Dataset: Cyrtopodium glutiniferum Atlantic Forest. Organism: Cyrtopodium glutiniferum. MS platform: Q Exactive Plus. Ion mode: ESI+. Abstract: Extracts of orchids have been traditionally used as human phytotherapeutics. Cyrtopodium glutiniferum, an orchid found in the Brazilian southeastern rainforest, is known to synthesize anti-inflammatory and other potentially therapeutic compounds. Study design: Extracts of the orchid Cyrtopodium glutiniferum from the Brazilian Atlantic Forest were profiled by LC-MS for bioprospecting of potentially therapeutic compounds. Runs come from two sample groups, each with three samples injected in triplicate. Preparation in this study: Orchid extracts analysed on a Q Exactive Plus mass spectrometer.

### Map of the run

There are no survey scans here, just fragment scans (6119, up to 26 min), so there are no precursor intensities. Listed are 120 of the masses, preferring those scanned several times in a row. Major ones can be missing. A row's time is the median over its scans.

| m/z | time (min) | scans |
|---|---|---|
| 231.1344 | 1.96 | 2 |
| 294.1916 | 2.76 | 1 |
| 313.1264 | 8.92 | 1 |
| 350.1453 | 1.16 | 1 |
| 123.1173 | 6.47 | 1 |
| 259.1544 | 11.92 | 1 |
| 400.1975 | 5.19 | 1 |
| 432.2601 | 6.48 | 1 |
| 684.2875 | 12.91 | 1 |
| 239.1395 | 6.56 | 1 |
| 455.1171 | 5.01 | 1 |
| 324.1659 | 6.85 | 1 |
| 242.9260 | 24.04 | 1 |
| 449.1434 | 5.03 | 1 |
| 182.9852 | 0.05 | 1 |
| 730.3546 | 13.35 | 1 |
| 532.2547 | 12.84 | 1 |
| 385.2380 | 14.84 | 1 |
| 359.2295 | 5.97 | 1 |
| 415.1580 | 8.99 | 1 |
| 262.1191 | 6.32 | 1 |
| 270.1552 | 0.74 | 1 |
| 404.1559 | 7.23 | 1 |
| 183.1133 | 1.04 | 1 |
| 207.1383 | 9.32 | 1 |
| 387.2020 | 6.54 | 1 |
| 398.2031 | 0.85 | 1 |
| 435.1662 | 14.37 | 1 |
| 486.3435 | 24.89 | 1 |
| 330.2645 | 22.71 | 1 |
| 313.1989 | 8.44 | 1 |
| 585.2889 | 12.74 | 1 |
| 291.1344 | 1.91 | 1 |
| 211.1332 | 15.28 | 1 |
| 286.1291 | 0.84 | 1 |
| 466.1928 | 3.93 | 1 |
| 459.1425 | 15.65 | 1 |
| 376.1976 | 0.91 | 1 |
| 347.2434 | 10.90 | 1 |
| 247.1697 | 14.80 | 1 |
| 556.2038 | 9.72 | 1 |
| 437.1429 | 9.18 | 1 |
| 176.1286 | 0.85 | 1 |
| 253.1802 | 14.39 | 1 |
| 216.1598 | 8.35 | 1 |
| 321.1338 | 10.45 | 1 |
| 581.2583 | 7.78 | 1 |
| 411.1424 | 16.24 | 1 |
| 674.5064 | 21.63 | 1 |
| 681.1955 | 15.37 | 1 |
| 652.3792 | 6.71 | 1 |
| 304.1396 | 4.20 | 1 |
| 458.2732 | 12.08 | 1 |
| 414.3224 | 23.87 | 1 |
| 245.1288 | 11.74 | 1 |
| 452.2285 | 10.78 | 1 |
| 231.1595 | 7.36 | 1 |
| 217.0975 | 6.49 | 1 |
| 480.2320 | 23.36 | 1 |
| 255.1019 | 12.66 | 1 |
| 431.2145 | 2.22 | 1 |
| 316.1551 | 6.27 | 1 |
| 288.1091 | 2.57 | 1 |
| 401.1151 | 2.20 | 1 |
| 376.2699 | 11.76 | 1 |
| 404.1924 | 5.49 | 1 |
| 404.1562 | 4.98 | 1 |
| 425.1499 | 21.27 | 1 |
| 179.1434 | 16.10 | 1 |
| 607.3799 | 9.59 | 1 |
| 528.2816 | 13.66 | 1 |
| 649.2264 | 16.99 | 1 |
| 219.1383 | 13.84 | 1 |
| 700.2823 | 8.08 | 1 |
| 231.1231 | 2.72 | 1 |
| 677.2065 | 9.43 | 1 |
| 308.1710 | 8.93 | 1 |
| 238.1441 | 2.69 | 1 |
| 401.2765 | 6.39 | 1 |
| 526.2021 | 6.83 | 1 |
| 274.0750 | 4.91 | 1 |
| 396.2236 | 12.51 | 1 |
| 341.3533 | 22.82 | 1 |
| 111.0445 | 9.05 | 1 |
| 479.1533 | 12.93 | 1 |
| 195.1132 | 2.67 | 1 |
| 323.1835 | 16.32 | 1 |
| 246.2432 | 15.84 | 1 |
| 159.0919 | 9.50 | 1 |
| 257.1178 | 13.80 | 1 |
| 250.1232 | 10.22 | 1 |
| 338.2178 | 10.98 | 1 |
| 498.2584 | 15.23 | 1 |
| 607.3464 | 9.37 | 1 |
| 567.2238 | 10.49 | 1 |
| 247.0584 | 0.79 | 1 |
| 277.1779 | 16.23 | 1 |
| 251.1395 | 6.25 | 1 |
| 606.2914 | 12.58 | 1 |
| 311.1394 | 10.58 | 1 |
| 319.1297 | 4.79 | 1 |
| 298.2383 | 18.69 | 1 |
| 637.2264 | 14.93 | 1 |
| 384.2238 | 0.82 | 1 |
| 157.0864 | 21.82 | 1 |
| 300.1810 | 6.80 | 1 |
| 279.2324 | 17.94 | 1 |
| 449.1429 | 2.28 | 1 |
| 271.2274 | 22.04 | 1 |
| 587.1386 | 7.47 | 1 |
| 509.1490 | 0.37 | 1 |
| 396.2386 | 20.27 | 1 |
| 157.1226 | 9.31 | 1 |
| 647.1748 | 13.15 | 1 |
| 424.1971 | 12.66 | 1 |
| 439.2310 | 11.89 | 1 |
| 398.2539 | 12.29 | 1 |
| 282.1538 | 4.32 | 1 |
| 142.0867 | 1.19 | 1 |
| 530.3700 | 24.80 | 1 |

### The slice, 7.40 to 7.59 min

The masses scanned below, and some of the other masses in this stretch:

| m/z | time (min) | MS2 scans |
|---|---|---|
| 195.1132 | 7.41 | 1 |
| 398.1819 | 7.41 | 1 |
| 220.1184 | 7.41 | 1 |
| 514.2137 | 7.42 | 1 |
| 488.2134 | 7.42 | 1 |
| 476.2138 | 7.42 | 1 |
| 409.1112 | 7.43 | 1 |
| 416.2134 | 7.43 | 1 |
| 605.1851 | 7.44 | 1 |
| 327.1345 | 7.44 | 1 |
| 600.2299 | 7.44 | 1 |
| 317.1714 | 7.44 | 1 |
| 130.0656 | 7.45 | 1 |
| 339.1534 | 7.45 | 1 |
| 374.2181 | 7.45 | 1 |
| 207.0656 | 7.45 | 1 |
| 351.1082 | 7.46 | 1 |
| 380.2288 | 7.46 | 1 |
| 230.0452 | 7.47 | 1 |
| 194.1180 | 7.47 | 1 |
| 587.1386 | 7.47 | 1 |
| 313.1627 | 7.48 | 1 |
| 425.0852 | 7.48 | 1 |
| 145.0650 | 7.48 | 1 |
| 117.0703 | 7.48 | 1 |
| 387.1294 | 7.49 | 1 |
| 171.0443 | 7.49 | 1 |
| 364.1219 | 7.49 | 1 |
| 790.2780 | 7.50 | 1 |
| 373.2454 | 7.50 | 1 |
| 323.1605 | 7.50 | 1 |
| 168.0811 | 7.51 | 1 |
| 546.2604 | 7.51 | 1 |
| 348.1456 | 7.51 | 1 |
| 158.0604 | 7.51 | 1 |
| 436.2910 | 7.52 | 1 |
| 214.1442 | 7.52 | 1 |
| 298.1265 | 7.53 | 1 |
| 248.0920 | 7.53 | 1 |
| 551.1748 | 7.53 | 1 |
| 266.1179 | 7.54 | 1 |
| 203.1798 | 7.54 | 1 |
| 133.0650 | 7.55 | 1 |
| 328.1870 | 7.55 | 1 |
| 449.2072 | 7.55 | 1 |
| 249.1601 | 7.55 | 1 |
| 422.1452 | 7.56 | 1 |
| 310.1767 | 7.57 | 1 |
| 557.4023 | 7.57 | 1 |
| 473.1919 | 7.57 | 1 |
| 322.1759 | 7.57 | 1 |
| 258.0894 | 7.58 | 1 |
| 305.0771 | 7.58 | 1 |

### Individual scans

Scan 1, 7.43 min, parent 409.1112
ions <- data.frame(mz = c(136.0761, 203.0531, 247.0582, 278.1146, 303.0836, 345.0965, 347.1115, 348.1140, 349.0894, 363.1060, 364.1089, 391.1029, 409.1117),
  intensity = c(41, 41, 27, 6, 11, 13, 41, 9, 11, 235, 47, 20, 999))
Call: C17H22NaO10+; most likely C17H22O10 as [M+Na]+. No structure assigned. Estimated probability 0.95.
Peak formulas, by exact mass: 203.0531 C6H12NaO6+; 247.0582 C11H12NaO5+; 345.0965 C16H18NaO7+ (loss of CH2O2 + H2O); 347.1115 C16H20NaO7+ (loss of CH2O3); 363.1060 C16H20NaO8+ (loss of CH2O2); 391.1029 C17H20NaO9+ (loss of H2O); 409.1117 C17H22NaO10+ precursor

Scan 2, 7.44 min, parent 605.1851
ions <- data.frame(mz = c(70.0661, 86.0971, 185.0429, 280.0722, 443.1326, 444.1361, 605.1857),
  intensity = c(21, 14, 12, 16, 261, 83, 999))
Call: C27H34NaO14+; most likely C27H34O14 as [M+Na]+. No structure assigned. Estimated probability 0.97.
Peak formulas, by exact mass: 185.0429 C6H10NaO5+; 443.1326 C21H24NaO9+; 605.1857 C27H34NaO14+ precursor

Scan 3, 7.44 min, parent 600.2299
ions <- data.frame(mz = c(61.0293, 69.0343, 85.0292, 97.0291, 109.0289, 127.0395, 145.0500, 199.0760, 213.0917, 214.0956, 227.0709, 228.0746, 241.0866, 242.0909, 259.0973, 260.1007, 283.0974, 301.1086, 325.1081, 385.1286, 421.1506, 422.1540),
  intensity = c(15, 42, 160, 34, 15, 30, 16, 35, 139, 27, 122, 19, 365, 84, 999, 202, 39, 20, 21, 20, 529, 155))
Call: Comes out with scan 2, and the two masses fit one molecule, C27H34O14, as [M+Na]+ there and [M+NH4]+ here. So this ion is probably C27H38NO14+.
Peak formulas, by exact mass: 69.0343 C4H5O+; 85.0292 C4H5O2+; 213.0917 C14H13O2+; 227.0709 C14H11O3+; 241.0866 C15H13O3+; 259.0973 C15H15O4+; 421.1506 C21H25O9+

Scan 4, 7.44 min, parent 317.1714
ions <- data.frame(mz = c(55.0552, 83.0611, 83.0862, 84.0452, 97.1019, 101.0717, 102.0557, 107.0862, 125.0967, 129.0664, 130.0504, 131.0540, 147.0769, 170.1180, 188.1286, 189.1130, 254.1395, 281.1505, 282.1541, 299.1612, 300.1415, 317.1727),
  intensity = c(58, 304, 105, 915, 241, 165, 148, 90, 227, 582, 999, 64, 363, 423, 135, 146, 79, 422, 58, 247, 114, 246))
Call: C14H25N2O6+; most likely C14H24N2O6 as [M+H]+. No structure assigned. Estimated probability 1.00. Likely class: Carboxylic acids and derivatives.
Peak formulas, by exact mass: 55.0552 C4H7+; 83.0611 C4H7N2+; 83.0862 C6H11+; 84.0452 C4H6NO+; 97.1019 C7H13+; 101.0717 C4H9N2O+; 102.0557 C4H8NO2+; 107.0862 C8H11+; 125.0967 C8H13O+; 129.0664 C5H9N2O2+; 130.0504 C5H8NO3+; 147.0769 C5H11N2O3+; 170.1180 C9H16NO2+; 188.1286 C9H18NO3+; 189.1130 C9H17O4+; 254.1395 C13H20NO4+ (loss of CH5NO2); 281.1505 C14H21N2O4+ (loss of 2 H2O); 299.1612 C14H23N2O5+ (loss of H2O); 317.1727 C14H25N2O6+ precursor
Possible structures for C14H24N2O6 [M+H]+ (probability): NC(=O)CCC(NC(=O)CCCCCCCC(=O)O)C(=O)O (in silico): 20%; not listed: 80%

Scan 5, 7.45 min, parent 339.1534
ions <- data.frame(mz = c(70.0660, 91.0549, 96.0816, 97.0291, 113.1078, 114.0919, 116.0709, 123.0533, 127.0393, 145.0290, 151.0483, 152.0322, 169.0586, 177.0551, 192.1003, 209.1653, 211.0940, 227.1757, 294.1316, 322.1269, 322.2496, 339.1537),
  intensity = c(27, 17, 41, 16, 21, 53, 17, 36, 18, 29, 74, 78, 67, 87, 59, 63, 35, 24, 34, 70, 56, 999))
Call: C14H24N2NaO6+; most likely C14H24N2O6 as [M+Na]+. No structure assigned. Estimated probability 0.99.
Peak formulas, by exact mass: 70.0660 C4H8N+; 91.0549 C7H7+; 96.0816 C6H10N+; 97.0291 C5H5O2+; 113.1078 C6H13N2+; 114.0919 C6H12NO+; 116.0709 C5H10NO2+; 123.0533 C4H8N2NaO+; 127.0393 C6H7O3+; 145.0290 C9H5O2+; 151.0483 C5H8N2NaO2+; 152.0322 C5H7NNaO3+; 169.0586 C5H10N2NaO3+; 177.0551 C10H9O3+; 192.1003 C9H15NNaO2+; 209.1653 C12H21N2O+; 211.0940 C6H15N2O6+; 227.1757 C12H23N2O2+; 339.1537 C14H24N2NaO6+ precursor

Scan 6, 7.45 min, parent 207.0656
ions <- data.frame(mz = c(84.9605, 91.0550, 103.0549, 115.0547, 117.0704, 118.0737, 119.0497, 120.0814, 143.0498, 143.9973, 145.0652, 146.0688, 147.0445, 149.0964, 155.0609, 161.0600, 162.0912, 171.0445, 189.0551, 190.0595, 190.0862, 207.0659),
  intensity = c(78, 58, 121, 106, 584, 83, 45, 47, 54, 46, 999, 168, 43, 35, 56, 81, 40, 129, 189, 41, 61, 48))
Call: Ion formula C11H11O4+; adduct and structure open. Estimated probability 1.00.
Peak formulas, by exact mass: 91.0550 C7H7+; 103.0549 C8H7+; 115.0547 C9H7+ (loss of C2H4O4); 117.0704 C9H9+ (loss of C2H2O4); 119.0497 C8H7O+ (loss of C3H4O3); 143.0498 C10H7O+ (loss of CH2O2 + H2O); 145.0652 C10H9O+ (loss of CH2O3); 147.0445 C9H7O2+ (loss of C2H4O2); 161.0600 C10H9O2+ (loss of CH2O2); 171.0445 C11H7O2+ (loss of 2 H2O); 189.0551 C11H9O3+ (loss of H2O); 207.0659 C11H11O4+ precursor

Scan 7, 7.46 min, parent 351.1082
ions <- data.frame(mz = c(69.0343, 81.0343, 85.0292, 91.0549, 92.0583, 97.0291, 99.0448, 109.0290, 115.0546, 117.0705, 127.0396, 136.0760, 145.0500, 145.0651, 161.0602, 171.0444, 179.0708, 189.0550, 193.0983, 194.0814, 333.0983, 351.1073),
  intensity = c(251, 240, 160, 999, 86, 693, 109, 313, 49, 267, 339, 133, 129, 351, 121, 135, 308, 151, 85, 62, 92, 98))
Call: Ion formula C17H19O8+; adduct and structure open. Estimated probability 0.99.
Peak formulas, by exact mass: 69.0343 C4H5O+; 81.0343 C5H5O+; 85.0292 C4H5O2+; 91.0549 C7H7+; 97.0291 C5H5O2+; 99.0448 C5H7O2+; 109.0290 C6H5O2+; 115.0546 C9H7+; 117.0705 C9H9+; 127.0396 C6H7O3+; 145.0500 C6H9O4+; 145.0651 C10H9O+; 161.0602 C10H9O2+; 171.0444 C11H7O2+; 179.0708 C10H11O3+; 189.0550 C11H9O3+; 333.0983 C17H17O7+ (loss of H2O); 351.1073 C17H19O8+ precursor

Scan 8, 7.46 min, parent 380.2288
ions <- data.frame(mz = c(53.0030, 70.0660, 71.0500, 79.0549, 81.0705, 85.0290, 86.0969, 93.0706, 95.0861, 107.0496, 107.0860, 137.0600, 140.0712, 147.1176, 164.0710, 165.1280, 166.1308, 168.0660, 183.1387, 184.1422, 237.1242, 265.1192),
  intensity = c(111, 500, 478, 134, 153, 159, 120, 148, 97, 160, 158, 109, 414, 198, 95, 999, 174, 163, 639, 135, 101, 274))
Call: Ion formula C17H34NO8+; adduct and structure open. Estimated probability 0.97.
Peak formulas, by exact mass: 53.0030 C3HO+; 71.0500 C4H7O+; 79.0549 C6H7+; 81.0705 C6H9+; 85.0290 C4H5O2+; 93.0706 C7H9+; 95.0861 C7H11+; 107.0496 C7H7O+; 107.0860 C8H11+; 137.0600 C8H9O2+; 147.1176 C11H15+; 164.0710 C9H10NO2+; 165.1280 C11H17O+; 168.0660 C8H10NO3+; 183.1387 C11H19O2+

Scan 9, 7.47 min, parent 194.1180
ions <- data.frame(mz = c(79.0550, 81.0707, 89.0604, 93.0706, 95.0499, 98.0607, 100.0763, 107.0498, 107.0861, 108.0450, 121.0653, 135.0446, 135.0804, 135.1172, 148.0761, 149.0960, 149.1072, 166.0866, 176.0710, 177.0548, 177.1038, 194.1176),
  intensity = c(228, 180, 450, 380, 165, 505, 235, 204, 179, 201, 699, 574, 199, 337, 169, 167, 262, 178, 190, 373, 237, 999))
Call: Ion formula C11H16NO2+; adduct and structure open. Estimated probability 0.97.
Peak formulas, by exact mass: 79.0550 C6H7+; 81.0707 C6H9+; 93.0706 C7H9+; 95.0499 C6H7O+ (loss of C5H9NO); 98.0607 C5H8NO+ (loss of C6H8O); 100.0763 C5H10NO+ (loss of C6H6O); 107.0498 C7H7O+ (loss of C4H9NO); 107.0861 C8H11+ (loss of C3H5NO2); 108.0450 C6H6NO+ (loss of C5H10O); 121.0653 C8H9O+ (loss of C3H7NO); 135.0446 C8H7O2+ (loss of C3H9N); 135.0804 C9H11O+ (loss of C2H5NO); 135.1172 C10H15+ (loss of CHNO2); 148.0761 C9H10NO+ (loss of C2H6O); 149.0960 C10H13O+ (loss of CH3NO); 166.0866 C9H12NO2+ (loss of C2H4); 194.1176 C11H16NO2+ precursor

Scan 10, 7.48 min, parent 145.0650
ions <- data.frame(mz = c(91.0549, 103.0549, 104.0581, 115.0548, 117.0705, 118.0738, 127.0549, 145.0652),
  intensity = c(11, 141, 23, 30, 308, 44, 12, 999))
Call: Ion formula C10H9O+; adduct and structure open. Estimated probability 0.99.
Peak formulas, by exact mass: 103.0549 C8H7+ (loss of C2H2O); 115.0548 C9H7+ (loss of CH2O); 117.0705 C9H9+ (loss of CO); 145.0652 C10H9O+ precursor

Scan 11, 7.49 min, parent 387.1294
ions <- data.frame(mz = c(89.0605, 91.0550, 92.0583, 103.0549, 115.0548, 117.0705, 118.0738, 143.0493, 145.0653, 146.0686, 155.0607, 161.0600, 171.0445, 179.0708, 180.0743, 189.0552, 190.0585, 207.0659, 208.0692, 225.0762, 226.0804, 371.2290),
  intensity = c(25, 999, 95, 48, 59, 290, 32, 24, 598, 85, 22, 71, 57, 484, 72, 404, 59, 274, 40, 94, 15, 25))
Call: Elutes with scan 1, and the two masses fit one molecule, C17H22O10, as [M+Na]+ there and [M+H]+ here. The ion is then C17H23O10+.
Peak formulas, by exact mass: 91.0550 C7H7+; 103.0549 C8H7+; 115.0548 C9H7+; 117.0705 C9H9+; 145.0653 C10H9O+; 161.0600 C10H9O2+; 171.0445 C11H7O2+; 179.0708 C10H11O3+; 189.0552 C11H9O3+; 207.0659 C11H11O4+; 225.0762 C11H13O5+

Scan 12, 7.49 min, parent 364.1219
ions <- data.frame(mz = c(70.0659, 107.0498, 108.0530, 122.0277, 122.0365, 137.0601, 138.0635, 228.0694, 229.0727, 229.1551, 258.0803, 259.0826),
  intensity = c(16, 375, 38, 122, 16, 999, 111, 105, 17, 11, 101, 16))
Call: C18H22NO5S+; most likely C18H21NO5S as [M+H]+. No structure assigned. Estimated probability 0.97.
Peak formulas, by exact mass: 107.0498 C7H7O+; 122.0277 C3H8NO2S+; 137.0601 C8H9O2+; 228.0694 C10H14NO3S+; 258.0803 C11H16NO4S+

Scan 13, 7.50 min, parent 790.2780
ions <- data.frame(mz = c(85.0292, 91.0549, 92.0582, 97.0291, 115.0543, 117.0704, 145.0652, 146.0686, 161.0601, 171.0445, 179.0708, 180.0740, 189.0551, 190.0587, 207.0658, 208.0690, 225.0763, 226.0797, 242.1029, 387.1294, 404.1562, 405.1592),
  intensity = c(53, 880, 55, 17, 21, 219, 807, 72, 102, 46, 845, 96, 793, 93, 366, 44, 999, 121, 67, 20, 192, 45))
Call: C34H48NO20+; most likely C17H22O10 as [2M+NH4]+. No structure assigned. Another ion of the same compound would help confirm this. Estimated probability 0.92.
Peak formulas, by exact mass: 85.0292 C4H5O2+; 91.0549 C7H7+; 117.0704 C9H9+; 145.0652 C10H9O+; 161.0601 C10H9O2+; 171.0445 C11H7O2+; 179.0708 C10H11O3+; 189.0551 C11H9O3+; 207.0658 C11H11O4+; 225.0763 C11H13O5+; 242.1029 C11H16NO5+; 404.1562 C17H26NO10+

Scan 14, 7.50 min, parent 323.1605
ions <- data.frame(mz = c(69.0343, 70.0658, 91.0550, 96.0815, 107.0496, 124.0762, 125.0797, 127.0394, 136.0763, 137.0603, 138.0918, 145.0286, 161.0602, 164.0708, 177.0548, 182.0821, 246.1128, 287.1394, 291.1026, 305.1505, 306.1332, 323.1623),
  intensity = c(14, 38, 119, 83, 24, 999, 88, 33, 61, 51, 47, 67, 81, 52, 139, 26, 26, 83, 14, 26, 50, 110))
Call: Tentative composition C16H23N2O5+. Estimated probability 0.58.
Peak formulas, by exact mass: 91.0550 C7H7+; 96.0815 C6H10N+; 124.0762 C7H10NO+; 136.0763 C8H10NO+; 137.0603 C8H9O2+; 138.0918 C8H12NO+; 145.0286 C9H5O2+; 161.0602 C10H9O2+; 164.0708 C9H10NO2+; 177.0548 C10H9O3+; 323.1623 C16H23N2O5+ precursor

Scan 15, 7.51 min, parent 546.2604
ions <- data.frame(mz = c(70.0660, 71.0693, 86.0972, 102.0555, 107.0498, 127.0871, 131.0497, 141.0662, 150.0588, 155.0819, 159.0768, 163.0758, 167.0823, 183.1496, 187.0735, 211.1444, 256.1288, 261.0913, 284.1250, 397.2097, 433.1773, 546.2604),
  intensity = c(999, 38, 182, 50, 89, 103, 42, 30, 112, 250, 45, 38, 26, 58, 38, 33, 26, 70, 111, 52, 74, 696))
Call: C23H40N5O8S+; most likely C23H39N5O8S as [M+H]+. No structure assigned. Estimated probability 0.99.
Peak formulas, by exact mass: 70.0660 C4H8N+; 86.0972 C5H12N+; 102.0555 C4H8NO2+; 107.0498 C7H7O+; 127.0871 C6H11N2O+; 131.0497 C9H7O+; 150.0588 C5H12NO2S+; 155.0819 C7H11N2O2+; 159.0768 C6H11N2O3+; 183.1496 C10H19N2O+; 261.0913 C10H17N2O4S+; 284.1250 C12H18N3O5+; 397.2097 C18H29N4O6+; 433.1773 C17H29N4O7S+; 546.2604 C23H40N5O8S+ precursor

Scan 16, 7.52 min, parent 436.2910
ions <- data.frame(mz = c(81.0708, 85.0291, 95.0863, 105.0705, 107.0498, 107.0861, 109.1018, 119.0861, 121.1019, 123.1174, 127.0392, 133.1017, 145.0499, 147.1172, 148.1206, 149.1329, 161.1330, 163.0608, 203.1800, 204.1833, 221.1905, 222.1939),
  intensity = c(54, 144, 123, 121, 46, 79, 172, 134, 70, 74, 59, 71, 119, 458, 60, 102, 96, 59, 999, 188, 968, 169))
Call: C21H42NO8+; most likely C21H38O8 as [M+NH4]+. No structure assigned. Estimated probability 0.94.
Peak formulas, by exact mass: 81.0708 C6H9+; 85.0291 C4H5O2+; 95.0863 C7H11+; 105.0705 C8H9+; 107.0498 C7H7O+; 107.0861 C8H11+; 109.1018 C8H13+; 119.0861 C9H11+; 121.1019 C9H13+; 123.1174 C9H15+; 127.0392 C6H7O3+; 133.1017 C10H13+; 145.0499 C6H9O4+; 147.1172 C11H15+; 149.1329 C11H17+; 161.1330 C12H17+; 163.0608 C6H11O5+; 203.1800 C15H23+; 221.1905 C15H25O+

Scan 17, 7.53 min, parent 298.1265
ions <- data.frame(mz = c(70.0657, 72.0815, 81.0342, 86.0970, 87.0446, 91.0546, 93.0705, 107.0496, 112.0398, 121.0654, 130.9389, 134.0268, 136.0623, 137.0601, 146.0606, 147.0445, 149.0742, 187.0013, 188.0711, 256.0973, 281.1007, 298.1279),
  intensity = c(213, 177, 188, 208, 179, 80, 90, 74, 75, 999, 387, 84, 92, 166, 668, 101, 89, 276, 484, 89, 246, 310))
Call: C12H21NNaO6+; most likely C12H21NO6 as [M+Na]+. No structure assigned. Another ion of the same compound would help confirm this. Estimated probability 0.88.
Peak formulas, by exact mass: 70.0657 C4H8N+; 72.0815 C4H10N+; 81.0342 C5H5O+; 86.0970 C5H12N+; 87.0446 C4H7O2+; 91.0546 C7H7+; 93.0705 C7H9+; 107.0496 C7H7O+; 112.0398 C5H6NO2+; 121.0654 C8H9O+; 137.0601 C8H9O2+; 146.0606 C9H8NO+; 147.0445 C9H7O2+; 188.0711 C11H10NO2+; 281.1007 C12H18NaO6+ (loss of NH3); 298.1279 C12H21NNaO6+ precursor

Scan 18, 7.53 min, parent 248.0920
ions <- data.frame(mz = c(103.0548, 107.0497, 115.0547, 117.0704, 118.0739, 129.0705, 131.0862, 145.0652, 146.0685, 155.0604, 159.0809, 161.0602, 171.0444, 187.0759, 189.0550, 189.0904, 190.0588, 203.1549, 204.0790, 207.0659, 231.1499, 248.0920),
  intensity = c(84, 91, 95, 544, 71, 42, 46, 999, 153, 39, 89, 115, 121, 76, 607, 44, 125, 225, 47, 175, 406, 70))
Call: Ion formula C13H14NO4+; adduct and structure open. Another ion of the same compound would help confirm this. Estimated probability 0.98.
Peak formulas, by exact mass: 103.0548 C8H7+; 107.0497 C7H7O+; 115.0547 C9H7+; 117.0704 C9H9+; 129.0705 C10H9+; 131.0862 C10H11+; 145.0652 C10H9O+; 159.0809 C11H11O+ (loss of C2H3NO3); 161.0602 C10H9O2+ (loss of C3H5NO2); 171.0444 C11H7O2+ (loss of C2H7NO2); 187.0759 C12H11O2+ (loss of CH3NO2); 189.0550 C11H9O3+ (loss of C2H5NO); 207.0659 C11H11O4+ (loss of C2H3N); 248.0920 C13H14NO4+ precursor

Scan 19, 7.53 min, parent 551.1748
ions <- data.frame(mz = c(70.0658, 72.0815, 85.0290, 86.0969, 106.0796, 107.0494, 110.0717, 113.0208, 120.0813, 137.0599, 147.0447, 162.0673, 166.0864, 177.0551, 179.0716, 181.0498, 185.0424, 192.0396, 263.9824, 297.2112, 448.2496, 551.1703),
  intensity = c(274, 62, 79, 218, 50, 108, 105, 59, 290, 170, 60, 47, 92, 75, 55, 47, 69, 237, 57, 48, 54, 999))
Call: Small ions: 120.0813 C8H10N+, 110.0717 C5H8N3+, 107.0494 C7H7O+, 86.0969 C5H12N+, 85.0290 C4H5O2+, 72.0815 C4H10N+, 70.0658 C4H8N+. Possible markers: 120.0813 (phenylalanine immonium), 110.0717 (histidine immonium), 86.0969 (leucine or isoleucine immonium).

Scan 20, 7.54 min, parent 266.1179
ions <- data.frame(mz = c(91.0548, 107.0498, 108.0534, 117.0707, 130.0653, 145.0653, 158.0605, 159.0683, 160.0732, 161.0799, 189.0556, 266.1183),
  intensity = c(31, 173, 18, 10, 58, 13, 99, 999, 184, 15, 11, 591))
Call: C17H16NO2+; most likely C17H15NO2 as [M+H]+. No structure assigned. Estimated probability 0.91.
Peak formulas, by exact mass: 107.0498 C7H7O+; 130.0653 C9H8N+; 158.0605 C10H8NO+; 159.0683 C10H9NO+•; 266.1183 C17H16NO2+ precursor

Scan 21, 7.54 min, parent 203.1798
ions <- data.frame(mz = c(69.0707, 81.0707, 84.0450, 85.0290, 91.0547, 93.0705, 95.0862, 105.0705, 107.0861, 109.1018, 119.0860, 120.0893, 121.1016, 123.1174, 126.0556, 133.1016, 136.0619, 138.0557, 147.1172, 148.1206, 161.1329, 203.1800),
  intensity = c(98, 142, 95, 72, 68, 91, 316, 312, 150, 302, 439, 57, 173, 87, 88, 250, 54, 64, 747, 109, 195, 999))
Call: Ion formula C15H23+; adduct and structure open. Estimated probability 1.00.
Peak formulas, by exact mass: 69.0707 C5H9+; 81.0707 C6H9+; 91.0547 C7H7+; 93.0705 C7H9+; 95.0862 C7H11+; 105.0705 C8H9+ (loss of C7H14); 107.0861 C8H11+ (loss of C7H12); 109.1018 C8H13+ (loss of C7H10); 119.0860 C9H11+ (loss of C6H12); 121.1016 C9H13+ (loss of C6H10); 123.1174 C9H15+ (loss of C6H8); 133.1016 C10H13+ (loss of C5H10); 147.1172 C11H15+ (loss of C4H8); 161.1329 C12H17+ (loss of C3H6); 203.1800 C15H23+ precursor

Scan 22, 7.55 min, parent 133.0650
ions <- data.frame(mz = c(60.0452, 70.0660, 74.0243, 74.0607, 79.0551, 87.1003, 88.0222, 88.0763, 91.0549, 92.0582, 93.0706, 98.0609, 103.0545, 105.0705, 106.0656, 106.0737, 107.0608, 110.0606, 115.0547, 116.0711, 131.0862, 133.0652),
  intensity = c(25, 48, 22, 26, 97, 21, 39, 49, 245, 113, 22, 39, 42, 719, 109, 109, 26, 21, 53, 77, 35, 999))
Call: Ion formula C9H9O+; adduct and structure open. May be an in-source fragment. Estimated probability 0.95.
Peak formulas, by exact mass: 79.0551 C6H7+ (loss of C3H2O); 91.0549 C7H7+ (loss of C2H2O); 103.0545 C8H7+ (loss of CH2O); 105.0705 C8H9+ (loss of CO); 115.0547 C9H7+ (loss of H2O); 133.0652 C9H9O+ precursor

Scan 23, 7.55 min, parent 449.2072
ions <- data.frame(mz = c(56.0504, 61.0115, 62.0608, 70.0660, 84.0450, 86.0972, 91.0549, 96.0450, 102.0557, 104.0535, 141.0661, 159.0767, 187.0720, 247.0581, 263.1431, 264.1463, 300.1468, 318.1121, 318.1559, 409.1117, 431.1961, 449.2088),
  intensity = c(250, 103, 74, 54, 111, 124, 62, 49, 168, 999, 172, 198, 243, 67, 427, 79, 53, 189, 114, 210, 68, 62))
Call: C18H33N4O7S+; most likely C18H32N4O7S as [M+H]+. No structure assigned. Estimated probability 0.98.
Peak formulas, by exact mass: 56.0504 C3H6N+; 61.0115 C2H5S+; 62.0608 C2H8NO+; 70.0660 C4H8N+; 84.0450 C4H6NO+; 86.0972 C5H12N+; 91.0549 C7H7+; 96.0450 C5H6NO+; 102.0557 C4H8NO2+; 104.0535 C4H10NS+; 141.0661 C6H9N2O2+; 159.0767 C6H11N2O3+; 187.0720 C7H11N2O4+; 263.1431 C11H23N2O3S+; 300.1468 C14H22NO6+; 318.1559 C14H24NO7+; 449.2088 C18H33N4O7S+ precursor

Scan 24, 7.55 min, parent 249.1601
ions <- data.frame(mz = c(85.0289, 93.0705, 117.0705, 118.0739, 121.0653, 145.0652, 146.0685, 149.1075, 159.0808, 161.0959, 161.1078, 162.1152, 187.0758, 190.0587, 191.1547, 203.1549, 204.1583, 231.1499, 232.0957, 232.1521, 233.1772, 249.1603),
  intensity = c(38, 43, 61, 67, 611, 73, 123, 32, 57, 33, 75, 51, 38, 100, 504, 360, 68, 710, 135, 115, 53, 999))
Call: Ion formula C14H21N2O2+; adduct and structure open. Estimated probability 0.94.
Peak formulas, by exact mass: 85.0289 C4H5O2+; 93.0705 C7H9+; 117.0705 C9H9+; 121.0653 C8H9O+; 145.0652 C10H9O+; 149.1075 C9H13N2+; 159.0808 C11H11O+ (loss of C3H10N2O); 161.1078 C10H13N2+ (loss of C4H8O2); 191.1547 C12H19N2+ (loss of C2H2O2); 203.1549 C13H19N2+ (loss of CH2O2); 231.1499 C14H19N2O+ (loss of H2O); 249.1603 C14H21N2O2+ precursor

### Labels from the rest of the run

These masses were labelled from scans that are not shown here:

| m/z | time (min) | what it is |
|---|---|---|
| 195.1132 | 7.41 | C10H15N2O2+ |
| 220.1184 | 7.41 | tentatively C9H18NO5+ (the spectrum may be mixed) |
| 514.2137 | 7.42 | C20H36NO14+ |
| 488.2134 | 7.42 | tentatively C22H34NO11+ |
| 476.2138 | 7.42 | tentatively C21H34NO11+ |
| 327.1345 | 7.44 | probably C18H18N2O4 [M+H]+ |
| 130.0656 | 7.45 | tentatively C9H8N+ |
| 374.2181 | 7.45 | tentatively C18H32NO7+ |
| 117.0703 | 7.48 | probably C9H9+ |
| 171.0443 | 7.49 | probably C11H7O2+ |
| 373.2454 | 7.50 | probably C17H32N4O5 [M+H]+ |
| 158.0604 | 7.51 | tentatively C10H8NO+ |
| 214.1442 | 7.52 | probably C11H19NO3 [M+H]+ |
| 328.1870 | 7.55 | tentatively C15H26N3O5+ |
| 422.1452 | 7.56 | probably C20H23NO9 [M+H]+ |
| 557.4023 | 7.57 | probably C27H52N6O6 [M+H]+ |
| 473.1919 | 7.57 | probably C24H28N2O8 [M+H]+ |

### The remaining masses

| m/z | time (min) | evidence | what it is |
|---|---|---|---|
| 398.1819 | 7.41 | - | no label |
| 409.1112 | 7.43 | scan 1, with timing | probably [M+Na]+ of the molecule that gives 387.1294 (C17H22O10) |
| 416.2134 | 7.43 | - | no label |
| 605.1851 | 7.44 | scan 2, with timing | probably [M+Na]+ of the molecule that gives 600.2299 (C27H34O14) |
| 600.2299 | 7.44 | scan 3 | probably C27H34O14 [M+NH4]+ |
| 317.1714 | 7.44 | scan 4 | probably C14H24N2O6 [M+H]+ |
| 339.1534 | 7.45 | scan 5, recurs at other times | probably C14H24N2O6 [M+Na]+ (perhaps background, or a peak's tail) |
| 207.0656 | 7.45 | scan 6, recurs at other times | C11H11O4+ (perhaps background, or a peak's tail) |
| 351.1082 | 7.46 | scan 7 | C17H19O8+ |
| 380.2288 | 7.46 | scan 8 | C17H34NO8+ |
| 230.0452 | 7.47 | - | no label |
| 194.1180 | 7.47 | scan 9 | C11H16NO2+ |
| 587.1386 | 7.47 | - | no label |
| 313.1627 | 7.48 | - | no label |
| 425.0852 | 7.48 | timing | probably [M+K]+ of the molecule that gives 387.1294 (C17H22O10) |
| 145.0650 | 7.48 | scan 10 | C10H9O+ |
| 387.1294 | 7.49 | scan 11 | probably C17H22O10 [M+H]+ |
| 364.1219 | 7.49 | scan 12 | probably C18H21NO5S [M+H]+ |
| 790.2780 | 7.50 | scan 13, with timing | probably [2M+NH4]+ of the molecule that gives 387.1294 (C17H22O10) |
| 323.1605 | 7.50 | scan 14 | tentatively C16H23N2O5+ |
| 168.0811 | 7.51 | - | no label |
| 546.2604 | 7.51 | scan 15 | probably C23H39N5O8S [M+H]+ |
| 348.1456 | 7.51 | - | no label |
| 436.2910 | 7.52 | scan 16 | probably C21H38O8 [M+NH4]+ |
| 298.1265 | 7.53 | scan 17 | probably C12H21NO6 [M+Na]+ |
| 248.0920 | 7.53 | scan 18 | probably C13H14NO4+ |
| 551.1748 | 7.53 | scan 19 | no label |
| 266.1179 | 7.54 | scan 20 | probably C17H15NO2 [M+H]+ |
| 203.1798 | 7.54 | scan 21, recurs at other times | C15H23+ (perhaps background, or a peak's tail) |
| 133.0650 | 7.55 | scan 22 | probably C9H9O+ |
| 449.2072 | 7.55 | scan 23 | probably C18H32N4O7S [M+H]+ |
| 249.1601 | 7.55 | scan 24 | C14H21N2O2+ |
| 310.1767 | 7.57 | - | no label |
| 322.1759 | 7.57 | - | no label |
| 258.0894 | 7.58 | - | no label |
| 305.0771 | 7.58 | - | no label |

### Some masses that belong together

- At 7.44 min, 2 masses probably come from one molecule, C27H34O14: 600.2299 [M+NH4]+ and 605.1851 [M+Na]+.
- At 7.49 min, 4 masses probably come from one molecule, C17H22O10: 387.1294 [M+H]+, 409.1112 [M+Na]+, 425.0852 [M+K]+ and 790.2780 [2M+NH4]+.